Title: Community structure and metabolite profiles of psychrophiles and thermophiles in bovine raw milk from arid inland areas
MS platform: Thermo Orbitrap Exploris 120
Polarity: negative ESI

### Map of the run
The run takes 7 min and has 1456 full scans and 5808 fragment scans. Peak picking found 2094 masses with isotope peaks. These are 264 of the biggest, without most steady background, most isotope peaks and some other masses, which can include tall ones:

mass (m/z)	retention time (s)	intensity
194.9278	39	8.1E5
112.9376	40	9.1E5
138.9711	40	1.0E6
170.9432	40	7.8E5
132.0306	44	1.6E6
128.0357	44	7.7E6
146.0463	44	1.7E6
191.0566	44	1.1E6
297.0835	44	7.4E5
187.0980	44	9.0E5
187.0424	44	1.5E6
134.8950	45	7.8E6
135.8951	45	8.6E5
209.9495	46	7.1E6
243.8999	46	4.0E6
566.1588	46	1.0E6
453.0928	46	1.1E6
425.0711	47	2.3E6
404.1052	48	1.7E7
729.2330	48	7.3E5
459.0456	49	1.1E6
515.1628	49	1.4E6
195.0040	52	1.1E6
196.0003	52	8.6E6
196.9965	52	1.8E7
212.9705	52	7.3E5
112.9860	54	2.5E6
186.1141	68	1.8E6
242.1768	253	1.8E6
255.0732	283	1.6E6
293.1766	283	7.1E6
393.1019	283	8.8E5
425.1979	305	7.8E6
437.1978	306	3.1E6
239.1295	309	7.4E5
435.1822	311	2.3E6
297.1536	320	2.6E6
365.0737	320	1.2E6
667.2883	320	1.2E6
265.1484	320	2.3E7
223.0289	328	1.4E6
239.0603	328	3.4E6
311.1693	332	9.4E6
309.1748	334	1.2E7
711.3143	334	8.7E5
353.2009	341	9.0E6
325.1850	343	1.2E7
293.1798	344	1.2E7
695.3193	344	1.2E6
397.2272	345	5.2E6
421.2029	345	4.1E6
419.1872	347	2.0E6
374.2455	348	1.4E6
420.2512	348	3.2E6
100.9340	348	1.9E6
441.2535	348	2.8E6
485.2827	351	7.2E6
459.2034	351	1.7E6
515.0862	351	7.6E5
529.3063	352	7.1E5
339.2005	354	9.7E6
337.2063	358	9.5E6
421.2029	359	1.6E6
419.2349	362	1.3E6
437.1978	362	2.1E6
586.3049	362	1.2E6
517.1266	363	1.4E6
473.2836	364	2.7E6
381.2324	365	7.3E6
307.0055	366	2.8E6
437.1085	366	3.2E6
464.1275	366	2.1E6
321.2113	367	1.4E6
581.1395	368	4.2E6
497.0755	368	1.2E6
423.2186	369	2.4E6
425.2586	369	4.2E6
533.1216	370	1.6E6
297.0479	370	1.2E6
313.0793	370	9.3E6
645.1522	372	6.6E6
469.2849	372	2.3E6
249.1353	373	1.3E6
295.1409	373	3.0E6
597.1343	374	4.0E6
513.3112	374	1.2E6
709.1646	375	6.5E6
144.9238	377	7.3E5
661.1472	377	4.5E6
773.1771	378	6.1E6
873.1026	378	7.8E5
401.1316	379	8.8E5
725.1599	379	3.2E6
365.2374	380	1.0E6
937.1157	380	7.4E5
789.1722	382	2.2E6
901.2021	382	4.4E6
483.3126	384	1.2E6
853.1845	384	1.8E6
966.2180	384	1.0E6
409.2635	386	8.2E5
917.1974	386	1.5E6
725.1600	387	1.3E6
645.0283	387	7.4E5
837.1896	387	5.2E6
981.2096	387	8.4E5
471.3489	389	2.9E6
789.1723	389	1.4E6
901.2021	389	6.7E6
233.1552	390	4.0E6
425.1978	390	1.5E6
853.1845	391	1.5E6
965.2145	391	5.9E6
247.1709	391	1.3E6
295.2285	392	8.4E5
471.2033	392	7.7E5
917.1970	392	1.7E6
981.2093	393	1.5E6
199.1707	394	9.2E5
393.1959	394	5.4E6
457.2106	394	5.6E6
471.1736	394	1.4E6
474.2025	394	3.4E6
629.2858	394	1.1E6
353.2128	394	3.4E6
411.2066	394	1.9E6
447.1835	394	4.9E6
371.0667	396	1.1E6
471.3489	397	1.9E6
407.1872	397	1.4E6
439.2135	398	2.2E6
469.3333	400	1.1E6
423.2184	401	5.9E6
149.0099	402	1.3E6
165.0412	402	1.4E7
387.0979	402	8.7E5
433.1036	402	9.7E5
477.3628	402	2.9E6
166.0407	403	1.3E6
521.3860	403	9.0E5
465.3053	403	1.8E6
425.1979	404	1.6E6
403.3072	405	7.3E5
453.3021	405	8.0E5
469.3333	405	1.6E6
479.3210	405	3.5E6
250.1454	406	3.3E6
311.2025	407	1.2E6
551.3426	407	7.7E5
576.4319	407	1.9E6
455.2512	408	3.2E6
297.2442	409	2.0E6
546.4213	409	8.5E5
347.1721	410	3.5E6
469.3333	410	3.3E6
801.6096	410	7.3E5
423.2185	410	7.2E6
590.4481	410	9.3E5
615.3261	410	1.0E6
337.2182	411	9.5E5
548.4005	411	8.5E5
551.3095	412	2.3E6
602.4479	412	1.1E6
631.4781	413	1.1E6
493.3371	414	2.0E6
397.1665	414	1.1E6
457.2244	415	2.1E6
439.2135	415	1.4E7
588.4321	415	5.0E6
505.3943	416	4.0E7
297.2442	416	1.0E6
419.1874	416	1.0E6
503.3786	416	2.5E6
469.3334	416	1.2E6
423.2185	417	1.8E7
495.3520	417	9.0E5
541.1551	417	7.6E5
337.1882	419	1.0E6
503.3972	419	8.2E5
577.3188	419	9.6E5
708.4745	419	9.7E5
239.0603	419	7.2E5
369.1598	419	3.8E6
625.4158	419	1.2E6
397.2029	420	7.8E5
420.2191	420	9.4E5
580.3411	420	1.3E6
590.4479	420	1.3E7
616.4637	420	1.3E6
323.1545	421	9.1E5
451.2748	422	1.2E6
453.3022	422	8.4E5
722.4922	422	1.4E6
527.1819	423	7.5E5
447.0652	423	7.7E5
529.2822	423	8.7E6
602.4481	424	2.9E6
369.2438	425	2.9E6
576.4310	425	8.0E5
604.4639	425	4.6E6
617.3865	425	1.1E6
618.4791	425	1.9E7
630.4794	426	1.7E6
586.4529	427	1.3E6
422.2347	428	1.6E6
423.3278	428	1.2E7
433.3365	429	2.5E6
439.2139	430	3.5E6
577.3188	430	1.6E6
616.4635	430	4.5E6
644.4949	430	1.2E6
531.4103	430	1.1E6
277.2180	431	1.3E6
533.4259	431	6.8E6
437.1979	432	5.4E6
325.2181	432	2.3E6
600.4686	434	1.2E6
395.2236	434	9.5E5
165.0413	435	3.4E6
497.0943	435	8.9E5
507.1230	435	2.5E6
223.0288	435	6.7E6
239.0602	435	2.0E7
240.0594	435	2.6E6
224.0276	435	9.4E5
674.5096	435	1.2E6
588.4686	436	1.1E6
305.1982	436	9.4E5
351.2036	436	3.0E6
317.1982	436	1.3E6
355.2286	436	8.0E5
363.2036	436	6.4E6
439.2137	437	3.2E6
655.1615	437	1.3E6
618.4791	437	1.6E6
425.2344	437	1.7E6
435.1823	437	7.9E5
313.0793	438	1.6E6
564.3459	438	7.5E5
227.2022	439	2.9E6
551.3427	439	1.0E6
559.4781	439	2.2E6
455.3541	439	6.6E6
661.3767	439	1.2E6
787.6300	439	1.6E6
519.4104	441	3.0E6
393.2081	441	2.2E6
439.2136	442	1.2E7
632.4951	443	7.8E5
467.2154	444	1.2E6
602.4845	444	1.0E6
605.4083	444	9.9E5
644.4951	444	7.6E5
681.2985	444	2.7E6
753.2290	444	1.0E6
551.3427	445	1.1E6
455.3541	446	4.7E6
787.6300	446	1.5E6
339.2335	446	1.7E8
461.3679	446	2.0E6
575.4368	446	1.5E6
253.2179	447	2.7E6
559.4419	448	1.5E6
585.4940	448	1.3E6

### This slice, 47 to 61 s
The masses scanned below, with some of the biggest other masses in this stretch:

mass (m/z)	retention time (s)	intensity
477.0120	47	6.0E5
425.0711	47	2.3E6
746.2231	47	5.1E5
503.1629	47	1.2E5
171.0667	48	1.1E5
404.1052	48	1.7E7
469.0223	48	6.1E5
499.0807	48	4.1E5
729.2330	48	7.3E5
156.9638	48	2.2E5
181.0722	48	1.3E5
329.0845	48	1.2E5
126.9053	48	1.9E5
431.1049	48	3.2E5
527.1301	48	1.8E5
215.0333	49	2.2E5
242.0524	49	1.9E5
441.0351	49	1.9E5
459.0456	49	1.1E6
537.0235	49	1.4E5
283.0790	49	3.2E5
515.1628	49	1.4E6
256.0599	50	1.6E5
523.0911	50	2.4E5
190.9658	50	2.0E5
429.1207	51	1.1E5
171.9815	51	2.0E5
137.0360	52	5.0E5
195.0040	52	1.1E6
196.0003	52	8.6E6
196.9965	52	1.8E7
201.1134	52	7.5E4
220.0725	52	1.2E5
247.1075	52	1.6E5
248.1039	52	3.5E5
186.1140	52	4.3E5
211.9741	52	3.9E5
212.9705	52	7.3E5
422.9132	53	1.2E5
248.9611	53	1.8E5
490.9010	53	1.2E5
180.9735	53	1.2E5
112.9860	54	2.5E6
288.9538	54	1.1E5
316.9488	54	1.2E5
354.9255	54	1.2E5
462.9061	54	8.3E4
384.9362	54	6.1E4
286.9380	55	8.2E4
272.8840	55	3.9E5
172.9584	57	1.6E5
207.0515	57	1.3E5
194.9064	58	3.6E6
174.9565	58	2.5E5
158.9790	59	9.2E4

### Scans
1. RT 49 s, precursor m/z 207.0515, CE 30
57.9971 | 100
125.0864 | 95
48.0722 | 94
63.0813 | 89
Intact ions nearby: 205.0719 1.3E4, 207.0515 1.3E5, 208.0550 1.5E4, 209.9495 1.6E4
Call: Best ion formula, uncertain: C7H11O7-. Some main peaks are unassigned, so the spectrum may be mixed.

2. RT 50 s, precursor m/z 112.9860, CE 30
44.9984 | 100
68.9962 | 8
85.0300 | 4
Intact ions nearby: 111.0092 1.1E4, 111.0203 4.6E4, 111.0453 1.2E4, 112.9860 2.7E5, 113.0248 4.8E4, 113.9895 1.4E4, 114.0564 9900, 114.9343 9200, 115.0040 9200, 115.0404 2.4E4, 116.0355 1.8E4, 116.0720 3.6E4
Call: Best ion formula, uncertain: C2F3O2-. Some main peaks are unassigned, so the spectrum may be mixed.

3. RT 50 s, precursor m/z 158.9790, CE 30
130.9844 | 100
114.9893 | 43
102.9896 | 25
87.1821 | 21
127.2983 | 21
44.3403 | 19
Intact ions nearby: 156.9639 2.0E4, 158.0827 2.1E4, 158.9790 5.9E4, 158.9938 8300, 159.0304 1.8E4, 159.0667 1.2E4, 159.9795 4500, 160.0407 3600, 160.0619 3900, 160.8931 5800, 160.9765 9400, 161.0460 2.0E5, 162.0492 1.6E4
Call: Likely magnesium adduct ion: MgC3H3O6-.

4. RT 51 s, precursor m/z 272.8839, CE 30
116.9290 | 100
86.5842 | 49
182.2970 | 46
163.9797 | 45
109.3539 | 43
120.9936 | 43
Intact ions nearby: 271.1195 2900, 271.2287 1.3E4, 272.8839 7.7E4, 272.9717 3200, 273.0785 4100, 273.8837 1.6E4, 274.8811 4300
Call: Likely inorganic or metal-containing ion. A better scan would help confirm this.

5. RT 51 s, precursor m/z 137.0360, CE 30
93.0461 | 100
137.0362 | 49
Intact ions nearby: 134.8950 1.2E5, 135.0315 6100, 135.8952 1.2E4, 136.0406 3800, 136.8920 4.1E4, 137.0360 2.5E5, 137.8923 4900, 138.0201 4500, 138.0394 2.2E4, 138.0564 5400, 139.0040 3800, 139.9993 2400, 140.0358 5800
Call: Ion C6H5N2O2-, likely [M-H]- of C6H6N2O2; structure open. A better scan would help confirm this.
Possible structures for C6H6N2O2 [M-H]- (probability): Urocanic acid, O=C(O)C=Cc1cnc[nH]1 (0.33); 6-aminonicotinic acid, Nc1ccc(C(=O)O)cn1 (0.05); 2-methanimidoyl-1H-pyrrole-3-carboxylic acid, N=Cc1[nH]ccc1C(=O)O (0.04); none of these (0.58)
Assigned peaks: 137.0362: precursor; 93.0461: C5H5N2- (loss of CO2)

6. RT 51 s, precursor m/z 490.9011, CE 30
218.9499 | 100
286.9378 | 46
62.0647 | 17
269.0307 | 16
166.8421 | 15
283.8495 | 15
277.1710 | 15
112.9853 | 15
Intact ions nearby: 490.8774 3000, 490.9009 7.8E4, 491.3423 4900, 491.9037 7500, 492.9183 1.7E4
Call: Likely inorganic or metal-containing ion.

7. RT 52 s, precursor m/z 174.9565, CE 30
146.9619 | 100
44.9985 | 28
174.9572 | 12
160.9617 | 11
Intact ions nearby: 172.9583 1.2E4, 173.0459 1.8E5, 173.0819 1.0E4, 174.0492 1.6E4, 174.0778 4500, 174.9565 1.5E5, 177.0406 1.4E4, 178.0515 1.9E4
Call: Best ion formula, uncertain: CH5O6P2-. A better scan would help confirm this.
Possible structures for CH6O6P2 [M-H]- (probability): Medronic acid, O=P(O)(O)CP(=O)(O)O (0.32); none of these (0.68)
Assigned peaks: 174.9572: precursor; 146.9619: H5O5P2- (loss of CO); 44.9985: CHO2-

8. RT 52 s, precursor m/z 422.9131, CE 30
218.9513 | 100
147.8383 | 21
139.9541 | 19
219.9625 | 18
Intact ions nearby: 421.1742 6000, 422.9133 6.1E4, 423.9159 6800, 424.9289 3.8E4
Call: Likely inorganic or metal-containing ion.

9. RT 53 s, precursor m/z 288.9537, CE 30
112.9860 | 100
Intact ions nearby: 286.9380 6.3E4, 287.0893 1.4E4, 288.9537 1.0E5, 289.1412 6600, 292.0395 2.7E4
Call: Likely salt cluster ion: C4H5O9Na4-. A better scan would help confirm this.

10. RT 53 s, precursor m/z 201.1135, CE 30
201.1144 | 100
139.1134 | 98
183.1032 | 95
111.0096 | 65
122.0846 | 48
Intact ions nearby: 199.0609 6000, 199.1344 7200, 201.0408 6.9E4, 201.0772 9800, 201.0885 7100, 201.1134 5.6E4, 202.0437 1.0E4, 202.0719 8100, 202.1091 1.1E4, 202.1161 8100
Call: Tentatively Sebacic acid, O=C(O)CCCCCCCCC(=O)O or a related isomer (C10H18O4, [M-H]-). The spectrum may be mixed.
Possible structures for C10H18O4 [M-H]- (probability): Sebacic acid, O=C(O)CCCCCCCCC(=O)O (0.49); none of these (0.51)
Assigned peaks: 201.1144: precursor; 183.1032: C10H15O3- (loss of H2O); 139.1134: C9H15O- (loss of CH2O3)

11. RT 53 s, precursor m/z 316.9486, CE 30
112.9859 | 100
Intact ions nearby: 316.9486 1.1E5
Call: Likely salt cluster ion: C5H5O10Na4-. A better scan would help confirm this.

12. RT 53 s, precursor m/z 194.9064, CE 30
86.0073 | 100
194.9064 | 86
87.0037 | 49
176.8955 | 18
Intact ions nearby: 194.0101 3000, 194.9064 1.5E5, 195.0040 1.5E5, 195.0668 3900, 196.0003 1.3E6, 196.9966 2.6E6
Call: Likely inorganic or metal-containing ion. A better scan would help confirm this. The spectrum may be mixed.

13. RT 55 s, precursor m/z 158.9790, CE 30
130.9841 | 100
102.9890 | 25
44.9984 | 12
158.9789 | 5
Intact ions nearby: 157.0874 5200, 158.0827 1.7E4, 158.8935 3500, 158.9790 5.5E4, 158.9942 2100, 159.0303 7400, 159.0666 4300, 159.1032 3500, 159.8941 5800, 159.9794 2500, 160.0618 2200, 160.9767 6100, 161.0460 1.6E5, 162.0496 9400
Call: Likely magnesium adduct ion: MgC3H3O6-.

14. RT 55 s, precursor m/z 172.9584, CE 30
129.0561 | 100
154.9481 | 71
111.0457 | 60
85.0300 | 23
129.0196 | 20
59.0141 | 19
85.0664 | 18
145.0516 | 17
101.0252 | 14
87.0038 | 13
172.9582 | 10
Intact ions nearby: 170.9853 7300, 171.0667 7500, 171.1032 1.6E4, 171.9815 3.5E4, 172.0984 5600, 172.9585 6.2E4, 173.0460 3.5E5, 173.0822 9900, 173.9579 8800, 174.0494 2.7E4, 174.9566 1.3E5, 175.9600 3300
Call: Ion formula C2H5O5S2-; adduct and structure open. Another ion of the same compound would help confirm this. Some main peaks are unassigned, so the spectrum may be mixed. The spectrum may be mixed.

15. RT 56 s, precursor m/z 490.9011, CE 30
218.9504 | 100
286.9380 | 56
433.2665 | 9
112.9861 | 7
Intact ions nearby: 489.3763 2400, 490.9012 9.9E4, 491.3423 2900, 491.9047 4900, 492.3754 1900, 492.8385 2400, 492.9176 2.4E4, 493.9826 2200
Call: Likely inorganic or metal-containing ion.

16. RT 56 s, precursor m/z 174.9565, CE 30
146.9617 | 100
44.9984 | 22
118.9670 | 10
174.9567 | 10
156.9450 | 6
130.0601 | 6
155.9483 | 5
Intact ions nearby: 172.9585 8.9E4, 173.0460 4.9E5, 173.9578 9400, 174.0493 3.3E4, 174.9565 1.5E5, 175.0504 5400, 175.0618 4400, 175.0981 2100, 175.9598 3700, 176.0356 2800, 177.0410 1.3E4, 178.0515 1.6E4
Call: Likely inorganic or metal-containing ion. A better scan would help confirm this.

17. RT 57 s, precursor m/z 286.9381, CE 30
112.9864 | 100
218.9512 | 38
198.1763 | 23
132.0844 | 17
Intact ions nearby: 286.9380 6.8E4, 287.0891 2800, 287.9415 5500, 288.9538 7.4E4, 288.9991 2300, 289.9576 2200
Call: Likely inorganic or metal-containing ion.

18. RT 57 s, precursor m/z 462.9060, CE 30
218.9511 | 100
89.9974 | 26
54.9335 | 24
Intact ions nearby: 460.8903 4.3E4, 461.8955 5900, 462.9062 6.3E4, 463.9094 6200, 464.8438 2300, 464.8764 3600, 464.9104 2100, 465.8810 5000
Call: Likely inorganic or metal-containing ion. A better scan would help confirm this.

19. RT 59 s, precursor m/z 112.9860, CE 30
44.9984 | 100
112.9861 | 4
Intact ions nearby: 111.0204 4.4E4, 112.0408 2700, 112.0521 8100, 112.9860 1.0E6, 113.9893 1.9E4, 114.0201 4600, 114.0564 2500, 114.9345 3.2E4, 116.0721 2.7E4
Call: Best ion formula, uncertain: C2F3O2-. Some main peaks are unassigned, so the spectrum may be mixed.

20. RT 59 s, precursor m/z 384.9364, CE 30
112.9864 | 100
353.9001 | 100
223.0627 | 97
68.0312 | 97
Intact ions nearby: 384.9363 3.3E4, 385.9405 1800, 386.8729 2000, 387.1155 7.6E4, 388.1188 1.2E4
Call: Likely salt cluster ion: C6O6F9Na2-. A better scan would help confirm this.

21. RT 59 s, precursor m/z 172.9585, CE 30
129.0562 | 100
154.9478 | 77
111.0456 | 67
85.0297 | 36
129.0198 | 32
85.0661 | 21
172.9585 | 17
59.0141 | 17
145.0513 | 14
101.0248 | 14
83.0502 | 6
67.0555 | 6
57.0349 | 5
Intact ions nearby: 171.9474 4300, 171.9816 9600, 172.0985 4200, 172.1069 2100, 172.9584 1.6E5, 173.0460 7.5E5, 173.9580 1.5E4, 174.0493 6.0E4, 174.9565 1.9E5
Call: Ion formula C2H5O5S2-; adduct and structure open. Another ion of the same compound would help confirm this. Some main peaks are unassigned, so the spectrum may be mixed. The spectrum may be mixed.

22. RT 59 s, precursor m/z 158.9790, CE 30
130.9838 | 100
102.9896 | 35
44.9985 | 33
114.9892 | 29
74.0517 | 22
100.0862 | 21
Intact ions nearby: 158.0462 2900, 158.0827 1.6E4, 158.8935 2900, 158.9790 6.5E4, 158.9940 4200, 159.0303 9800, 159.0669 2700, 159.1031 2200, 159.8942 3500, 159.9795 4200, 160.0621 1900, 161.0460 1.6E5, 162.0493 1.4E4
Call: Likely magnesium adduct ion: MgC3H3O6-.

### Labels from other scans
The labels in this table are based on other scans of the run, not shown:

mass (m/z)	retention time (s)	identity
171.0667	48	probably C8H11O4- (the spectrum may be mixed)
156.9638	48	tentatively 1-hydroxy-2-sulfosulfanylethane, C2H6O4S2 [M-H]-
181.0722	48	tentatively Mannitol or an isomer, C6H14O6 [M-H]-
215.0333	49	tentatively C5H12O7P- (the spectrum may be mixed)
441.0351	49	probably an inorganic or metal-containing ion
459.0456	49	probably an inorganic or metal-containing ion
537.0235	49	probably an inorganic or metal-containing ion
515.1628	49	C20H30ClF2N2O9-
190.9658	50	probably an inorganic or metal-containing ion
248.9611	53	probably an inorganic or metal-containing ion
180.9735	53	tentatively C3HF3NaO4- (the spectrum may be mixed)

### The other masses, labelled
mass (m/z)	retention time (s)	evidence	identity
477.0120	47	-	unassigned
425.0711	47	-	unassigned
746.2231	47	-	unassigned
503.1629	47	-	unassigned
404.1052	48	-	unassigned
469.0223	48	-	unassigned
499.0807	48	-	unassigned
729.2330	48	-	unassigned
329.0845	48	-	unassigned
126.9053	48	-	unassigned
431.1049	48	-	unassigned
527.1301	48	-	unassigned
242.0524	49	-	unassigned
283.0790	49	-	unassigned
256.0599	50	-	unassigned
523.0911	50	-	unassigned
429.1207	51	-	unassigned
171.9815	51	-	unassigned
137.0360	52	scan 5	probably C6H6N2O2 [M-H]-
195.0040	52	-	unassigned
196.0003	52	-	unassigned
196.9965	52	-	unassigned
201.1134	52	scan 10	tentatively Sebacic acid or an isomer, C10H18O4 [M-H]- (the spectrum may be mixed)
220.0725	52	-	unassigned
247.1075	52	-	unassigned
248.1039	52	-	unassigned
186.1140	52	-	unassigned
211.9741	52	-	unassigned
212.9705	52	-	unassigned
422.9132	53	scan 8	probably an inorganic or metal-containing ion
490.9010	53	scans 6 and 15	probably an inorganic or metal-containing ion
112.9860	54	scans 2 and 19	tentatively C2F3O2- (the spectrum may be mixed)
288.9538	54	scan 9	probably a salt cluster ion
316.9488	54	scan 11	probably a salt cluster ion
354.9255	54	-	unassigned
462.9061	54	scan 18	probably an inorganic or metal-containing ion
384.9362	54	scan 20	probably a salt cluster ion
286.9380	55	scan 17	probably an inorganic or metal-containing ion
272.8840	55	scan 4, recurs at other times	probably an inorganic or metal-containing ion (perhaps background, or a peak's tail)
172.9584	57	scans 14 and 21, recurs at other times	probably C2H5O5S2- (the spectrum may be mixed) (perhaps background, or a peak's tail)
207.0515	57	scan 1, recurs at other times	tentatively C7H11O7- (the spectrum may be mixed) (perhaps background, or a peak's tail)
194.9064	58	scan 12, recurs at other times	probably an inorganic or metal-containing ion (perhaps background, or a peak's tail)
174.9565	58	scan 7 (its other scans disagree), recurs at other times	tentatively CH5O6P2- (perhaps background, or a peak's tail)
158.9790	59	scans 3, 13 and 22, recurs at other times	probably a magnesium adduct ion (perhaps background, or a peak's tail)